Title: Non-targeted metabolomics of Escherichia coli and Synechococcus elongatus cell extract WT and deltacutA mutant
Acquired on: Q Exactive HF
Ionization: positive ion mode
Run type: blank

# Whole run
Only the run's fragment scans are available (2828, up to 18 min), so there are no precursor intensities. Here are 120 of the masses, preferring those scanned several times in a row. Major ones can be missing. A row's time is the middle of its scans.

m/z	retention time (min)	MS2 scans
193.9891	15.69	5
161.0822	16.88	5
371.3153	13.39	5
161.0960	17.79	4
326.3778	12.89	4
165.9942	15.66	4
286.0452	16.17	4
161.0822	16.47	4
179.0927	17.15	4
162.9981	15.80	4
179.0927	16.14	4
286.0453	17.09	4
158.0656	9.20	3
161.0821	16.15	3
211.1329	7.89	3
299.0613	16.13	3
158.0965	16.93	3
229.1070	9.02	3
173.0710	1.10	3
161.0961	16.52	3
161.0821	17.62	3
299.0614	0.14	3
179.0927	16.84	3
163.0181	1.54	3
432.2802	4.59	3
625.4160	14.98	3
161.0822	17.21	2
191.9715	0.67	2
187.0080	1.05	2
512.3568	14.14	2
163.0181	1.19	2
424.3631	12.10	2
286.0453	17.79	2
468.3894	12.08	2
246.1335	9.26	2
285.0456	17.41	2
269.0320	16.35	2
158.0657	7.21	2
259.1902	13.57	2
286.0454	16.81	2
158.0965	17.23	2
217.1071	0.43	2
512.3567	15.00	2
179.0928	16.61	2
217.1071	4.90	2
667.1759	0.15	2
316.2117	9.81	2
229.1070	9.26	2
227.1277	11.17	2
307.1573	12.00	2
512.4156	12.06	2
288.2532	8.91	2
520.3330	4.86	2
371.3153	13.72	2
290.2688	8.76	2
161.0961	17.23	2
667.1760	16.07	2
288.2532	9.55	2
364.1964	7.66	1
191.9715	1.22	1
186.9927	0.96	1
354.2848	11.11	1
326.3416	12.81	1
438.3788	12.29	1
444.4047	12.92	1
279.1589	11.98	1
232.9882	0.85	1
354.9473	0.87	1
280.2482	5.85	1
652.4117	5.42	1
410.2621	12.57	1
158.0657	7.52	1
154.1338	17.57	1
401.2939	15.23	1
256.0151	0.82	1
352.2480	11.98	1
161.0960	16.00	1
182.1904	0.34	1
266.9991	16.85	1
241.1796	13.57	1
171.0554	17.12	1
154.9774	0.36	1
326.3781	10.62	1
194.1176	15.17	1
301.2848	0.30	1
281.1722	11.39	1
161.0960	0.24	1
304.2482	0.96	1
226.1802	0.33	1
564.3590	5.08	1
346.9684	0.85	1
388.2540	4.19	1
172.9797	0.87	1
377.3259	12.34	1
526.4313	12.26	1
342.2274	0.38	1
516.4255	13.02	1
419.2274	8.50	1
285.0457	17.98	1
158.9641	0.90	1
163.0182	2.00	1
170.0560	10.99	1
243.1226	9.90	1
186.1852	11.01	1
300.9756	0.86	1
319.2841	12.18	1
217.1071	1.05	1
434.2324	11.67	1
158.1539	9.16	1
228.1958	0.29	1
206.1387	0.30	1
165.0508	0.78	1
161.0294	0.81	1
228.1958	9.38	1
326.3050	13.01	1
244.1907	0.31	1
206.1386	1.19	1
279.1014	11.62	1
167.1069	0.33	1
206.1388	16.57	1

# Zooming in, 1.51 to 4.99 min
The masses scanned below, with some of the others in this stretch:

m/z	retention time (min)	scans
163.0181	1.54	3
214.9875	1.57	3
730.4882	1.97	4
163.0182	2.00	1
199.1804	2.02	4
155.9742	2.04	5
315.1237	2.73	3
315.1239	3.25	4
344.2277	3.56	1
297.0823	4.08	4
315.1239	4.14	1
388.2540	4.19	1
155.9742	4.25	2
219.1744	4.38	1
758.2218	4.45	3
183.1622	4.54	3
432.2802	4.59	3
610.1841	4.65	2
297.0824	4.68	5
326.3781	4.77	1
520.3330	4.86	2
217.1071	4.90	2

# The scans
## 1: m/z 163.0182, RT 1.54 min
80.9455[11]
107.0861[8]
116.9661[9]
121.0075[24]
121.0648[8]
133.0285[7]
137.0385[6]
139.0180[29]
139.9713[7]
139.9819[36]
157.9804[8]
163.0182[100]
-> Precursor loses C2H2O to 121.0075. No formula scored well. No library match.

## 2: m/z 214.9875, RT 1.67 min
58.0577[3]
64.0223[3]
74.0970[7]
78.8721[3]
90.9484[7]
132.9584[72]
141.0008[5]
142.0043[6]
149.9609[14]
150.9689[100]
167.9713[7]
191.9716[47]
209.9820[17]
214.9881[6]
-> Likely inorganic or metal-containing ion.

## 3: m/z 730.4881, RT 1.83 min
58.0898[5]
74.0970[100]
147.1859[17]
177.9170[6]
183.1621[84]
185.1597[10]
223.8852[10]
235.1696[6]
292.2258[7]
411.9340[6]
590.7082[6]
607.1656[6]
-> Small ions: 74.0970 C4H12N+. Tentative formulas, best first: C42H68NO9+ 0.41. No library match.

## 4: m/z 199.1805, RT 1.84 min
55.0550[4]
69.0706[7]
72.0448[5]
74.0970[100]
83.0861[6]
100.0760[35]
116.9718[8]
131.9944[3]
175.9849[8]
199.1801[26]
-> Likely formula C11H22N2O ([M+H]+, ion C11H23N2O+).
Peak assignments: 199.1801 = C11H23N2O+ precursor; 100.0760 = C5H10NO+; 83.0861 = C6H11+; 74.0970 = C4H12N+; 72.0448 = C3H6NO+; 69.0706 = C5H9+; 55.0550 = C4H7+
Candidates for C11H22N2O [M+H]+, with the chance of each: 0.20 3-cyclohexyl-1,1-diethylurea, CCN(CC)C(=O)NC1CCCCC1; 0.80 other

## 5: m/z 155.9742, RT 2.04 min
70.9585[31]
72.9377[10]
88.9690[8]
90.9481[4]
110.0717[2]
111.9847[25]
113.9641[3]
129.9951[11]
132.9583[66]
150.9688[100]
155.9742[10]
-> Likely inorganic or metal-containing ion.

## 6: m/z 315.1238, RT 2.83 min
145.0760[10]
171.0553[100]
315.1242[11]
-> Likely formula C19H14N4O ([M+H]+, ion C19H15N4O+).
Peak assignments: 315.1242 = C19H15N4O+ precursor; 171.0553 = C10H7N2O+; 145.0760 = C9H9N2+
Candidates for C19H14N4O [M+H]+, with the chance of each: 0.17 1,3-di(quinolin-6-yl)urea, O=C(Nc1ccc2ncccc2c1)Nc1ccc2ncccc2c1; 0.09 1,3-di(quinolin-8-yl)urea, O=C(Nc1cccc2cccnc12)Nc1cccc2cccnc12; 0.05 1,3-di(quinolin-5-yl)urea, O=C(Nc1cccc2ncccc12)Nc1cccc2ncccc12; 0.05 1,3-di(isoquinolin-5-yl)urea, O=C(Nc1cccc2cnccc12)Nc1cccc2cnccc12; 0.05 1,3-bis(1,8-naphthyridin-2-yl)propan-2-one, O=C(Cc1ccc2cccnc2n1)Cc1ccc2cccnc2n1; 0.59 other

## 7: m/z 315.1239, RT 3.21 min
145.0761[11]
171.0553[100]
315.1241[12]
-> Likely formula C19H14N4O ([M+H]+, ion C19H15N4O+).
Peak assignments: 315.1241 = C19H15N4O+ precursor; 171.0553 = C10H7N2O+; 145.0761 = C9H9N2+
Candidates for C19H14N4O [M+H]+, with the chance of each: 0.27 1,3-di(quinolin-6-yl)urea, O=C(Nc1ccc2ncccc2c1)Nc1ccc2ncccc2c1; 0.07 1,3-di(quinolin-8-yl)urea, O=C(Nc1cccc2cccnc12)Nc1cccc2cccnc12; 0.04 1,3-di(isoquinolin-5-yl)urea, O=C(Nc1cccc2cnccc12)Nc1cccc2cnccc12; 0.03 1,3-di(quinolin-5-yl)urea, O=C(Nc1cccc2ncccc12)Nc1cccc2ncccc12; 0.59 other

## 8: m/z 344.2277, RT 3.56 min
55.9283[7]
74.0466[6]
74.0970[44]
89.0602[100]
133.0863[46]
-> Composition C14H34NO8+; not identified further. Likely class: Organooxygen compounds.
Peak assignments: 133.0863 = C6H13O3+; 89.0602 = C4H9O2+

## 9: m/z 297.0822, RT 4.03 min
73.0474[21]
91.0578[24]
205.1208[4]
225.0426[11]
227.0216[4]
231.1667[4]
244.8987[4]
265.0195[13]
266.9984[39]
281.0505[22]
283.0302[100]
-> Probably not a sample metabolite as such: iron adduct ion, FeC10H25O4S+.

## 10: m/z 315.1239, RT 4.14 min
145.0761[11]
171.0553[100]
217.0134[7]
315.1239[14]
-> Likely formula C19H14N4O ([M+H]+, ion C19H15N4O+).
Peak assignments: 315.1239 = C19H15N4O+ precursor; 171.0553 = C10H7N2O+; 145.0761 = C9H9N2+
Candidates for C19H14N4O [M+H]+, with the chance of each: 0.27 1,3-di(quinolin-6-yl)urea, O=C(Nc1ccc2ncccc2c1)Nc1ccc2ncccc2c1; 0.07 1,3-di(quinolin-8-yl)urea, O=C(Nc1cccc2cccnc12)Nc1cccc2cccnc12; 0.04 1,3-di(isoquinolin-5-yl)urea, O=C(Nc1cccc2cnccc12)Nc1cccc2cnccc12; 0.03 1,3-di(quinolin-5-yl)urea, O=C(Nc1cccc2ncccc12)Nc1cccc2ncccc12; 0.59 other

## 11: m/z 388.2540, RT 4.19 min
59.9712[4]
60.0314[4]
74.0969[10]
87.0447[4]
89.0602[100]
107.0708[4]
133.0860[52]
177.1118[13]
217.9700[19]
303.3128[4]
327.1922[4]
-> [M+NH4]+ of C16H34O9, probably Octaethylene glycol, OCCOCCOCCOCCOCCOCCOCCOCCO.
Peak assignments: 177.1118 = C8H17O4+ (piece *CCOCCOCCOCCO); 133.0860 = C6H13O3+ (piece *CCOCCOCCO); 107.0708 = C4H11O3+ (piece *OCCOCCO); 89.0602 = C4H9O2+ (piece *CCOCCO)
Candidates for C16H34O9 [M+NH4]+, with the chance of each: 0.89 Octaethylene glycol, OCCOCCOCCOCCOCCOCCOCCOCCO; 0.11 other

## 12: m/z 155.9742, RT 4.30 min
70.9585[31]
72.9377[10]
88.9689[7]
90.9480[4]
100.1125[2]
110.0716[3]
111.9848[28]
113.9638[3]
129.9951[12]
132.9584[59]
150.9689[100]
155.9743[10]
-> Likely inorganic or metal-containing ion.

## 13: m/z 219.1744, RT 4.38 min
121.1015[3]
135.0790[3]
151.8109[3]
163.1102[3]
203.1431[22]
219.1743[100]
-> Composition C15H23O+; not identified further.
Peak assignments: 219.1743 = C15H23O+ precursor; 203.1431 = C14H19O+; 121.1015 = C9H13+

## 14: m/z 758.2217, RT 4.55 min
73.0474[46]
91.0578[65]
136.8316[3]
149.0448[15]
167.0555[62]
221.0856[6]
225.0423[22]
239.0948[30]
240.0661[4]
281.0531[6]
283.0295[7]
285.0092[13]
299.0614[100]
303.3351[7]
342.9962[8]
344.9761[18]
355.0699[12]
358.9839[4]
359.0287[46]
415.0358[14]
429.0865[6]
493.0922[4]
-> Likely siloxane background ion.

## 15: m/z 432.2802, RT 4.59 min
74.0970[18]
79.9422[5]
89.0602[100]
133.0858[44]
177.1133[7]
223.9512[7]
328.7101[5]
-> [M+NH4]+ of C18H38O10, probably Nonaethylene glycol, OCCOCCOCCOCCOCCOCCOCCOCCOCCO. Likely class: Organooxygen compounds.
Peak assignments: 177.1133 = C8H17O4+ (piece *CCOCCOCCOCCO); 133.0858 = C6H13O3+ (piece *CCOCCOCCO); 89.0602 = C4H9O2+ (piece *CCOCCO)
Candidates for C18H38O10 [M+NH4]+, with the chance of each: 0.84 Nonaethylene glycol, OCCOCCOCCOCCOCCOCCOCCOCCOCCO; 0.16 other

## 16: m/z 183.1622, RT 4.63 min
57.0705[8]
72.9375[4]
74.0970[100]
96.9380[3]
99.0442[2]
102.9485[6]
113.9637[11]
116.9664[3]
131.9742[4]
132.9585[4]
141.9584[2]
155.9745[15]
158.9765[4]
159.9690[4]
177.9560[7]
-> Small ions: 74.0970 C4H12N+. No formula scored well. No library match.

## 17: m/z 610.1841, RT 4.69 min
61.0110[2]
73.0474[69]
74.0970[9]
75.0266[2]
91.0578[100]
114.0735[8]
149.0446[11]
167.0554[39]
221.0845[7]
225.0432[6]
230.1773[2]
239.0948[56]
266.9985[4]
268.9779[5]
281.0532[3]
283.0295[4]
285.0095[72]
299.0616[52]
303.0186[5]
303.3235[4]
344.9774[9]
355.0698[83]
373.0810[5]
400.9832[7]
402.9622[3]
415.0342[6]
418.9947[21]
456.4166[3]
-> Likely siloxane background ion.

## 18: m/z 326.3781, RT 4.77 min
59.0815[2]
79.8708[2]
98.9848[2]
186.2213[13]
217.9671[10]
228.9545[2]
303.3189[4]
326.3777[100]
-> [M]+ of C22H48N; a weak lead is Didecyl-dimethylammonium, CCCCCCCCCC[N+](C)(C)CCCCCCCCCC or something close to it.

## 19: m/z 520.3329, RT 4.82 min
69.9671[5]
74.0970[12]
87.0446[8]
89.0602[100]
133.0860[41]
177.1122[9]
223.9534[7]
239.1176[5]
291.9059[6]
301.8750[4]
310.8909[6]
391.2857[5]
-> undecaethylene glycol, OCCOCCOCCOCCOCCOCCOCCOCCOCCOCCOCCO; C22H46O12, [M+NH4]+. No standard was run.
Peak assignments: 177.1122 = C8H17O4+ (piece *CCOCCOCCOCCO); 133.0860 = C6H13O3+ (piece *CCOCCOCCO); 89.0602 = C4H9O2+ (piece *CCOCCO); 87.0446 = C4H7O2+
Candidates for C22H46O12 [M+NH4]+, with the chance of each: 0.93 undecaethylene glycol, OCCOCCOCCOCCOCCOCCOCCOCCOCCOCCOCCO; 0.07 other

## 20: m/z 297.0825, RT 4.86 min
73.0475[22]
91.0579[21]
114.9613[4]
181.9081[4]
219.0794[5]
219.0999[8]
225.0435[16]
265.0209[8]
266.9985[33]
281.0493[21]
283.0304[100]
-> Probably not a sample metabolite as such: iron adduct ion, FeC10H25O4S+.

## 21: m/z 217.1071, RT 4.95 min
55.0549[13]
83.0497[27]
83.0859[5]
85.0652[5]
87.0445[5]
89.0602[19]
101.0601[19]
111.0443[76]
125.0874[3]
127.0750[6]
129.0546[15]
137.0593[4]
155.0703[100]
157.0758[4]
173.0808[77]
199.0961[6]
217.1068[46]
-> [M+H]+ of C10H16O5; a weak lead is Lactone G (AA-DEG), O=C1CCCCC(=O)OCCOCCO1 or something close to it.
Peak assignments: 217.1068 = C10H17O5+ precursor; 199.0961 = C10H15O4+; 173.0808 = C8H13O4+; 155.0703 = C8H11O3+; 129.0546 = C6H9O3+; 127.0750 = C7H11O2+; 111.0443 = C6H7O2+; 101.0601 = C5H9O2+; 89.0602 = C4H9O2+; 87.0445 = C4H7O2+; 85.0652 = C5H9O+; 83.0859 = C6H11+; 83.0497 = C5H7O+; 55.0549 = C4H7+
Candidates for C10H16O5 [M+H]+, with the chance of each: 0.35 Lactone G (AA-DEG), O=C1CCCCC(=O)OCCOCCO1; 0.65 other

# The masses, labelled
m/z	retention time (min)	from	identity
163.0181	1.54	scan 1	unknown
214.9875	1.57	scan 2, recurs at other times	probably an inorganic or metal-containing ion (perhaps background, or a peak's tail)
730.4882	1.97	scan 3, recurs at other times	unknown (perhaps background, or a peak's tail)
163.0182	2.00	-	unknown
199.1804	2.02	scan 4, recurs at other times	probably C11H22N2O [M+H]+ (perhaps background, or a peak's tail)
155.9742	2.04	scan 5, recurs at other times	probably an inorganic or metal-containing ion (perhaps background, or a peak's tail)
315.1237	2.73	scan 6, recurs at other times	probably C19H14N4O [M+H]+ (perhaps background, or a peak's tail)
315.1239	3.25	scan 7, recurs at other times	probably C19H14N4O [M+H]+ (perhaps background, or a peak's tail)
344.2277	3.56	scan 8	C14H34NO8+
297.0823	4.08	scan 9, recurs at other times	probably an iron adduct ion (perhaps background, or a peak's tail)
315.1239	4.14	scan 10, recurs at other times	probably C19H14N4O [M+H]+ (perhaps background, or a peak's tail)
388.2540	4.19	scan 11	likely Octaethylene glycol, C16H34O9 [M+NH4]+, usually a lab contaminant
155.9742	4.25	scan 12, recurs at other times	probably an inorganic or metal-containing ion (perhaps background, or a peak's tail)
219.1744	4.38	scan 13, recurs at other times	C15H23O+ (perhaps background, or a peak's tail)
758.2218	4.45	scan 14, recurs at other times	probably a siloxane background ion (perhaps background, or a peak's tail)
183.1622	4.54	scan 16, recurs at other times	unknown (perhaps background, or a peak's tail)
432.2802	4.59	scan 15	likely Nonaethylene glycol, C18H38O10 [M+NH4]+, usually a lab contaminant
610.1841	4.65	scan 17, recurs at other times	probably a siloxane background ion (perhaps background, or a peak's tail)
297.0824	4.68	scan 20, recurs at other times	probably an iron adduct ion (perhaps background, or a peak's tail)
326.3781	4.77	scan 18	tentatively Didecyl-dimethylammonium or an isomer, C22H48N [M]+, usually a lab contaminant
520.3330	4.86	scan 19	undecaethylene glycol, C22H46O12 [M+NH4]+, usually a lab contaminant
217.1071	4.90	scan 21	tentatively Lactone G (AA-DEG) or an isomer, C10H16O5 [M+H]+, usually a lab contaminant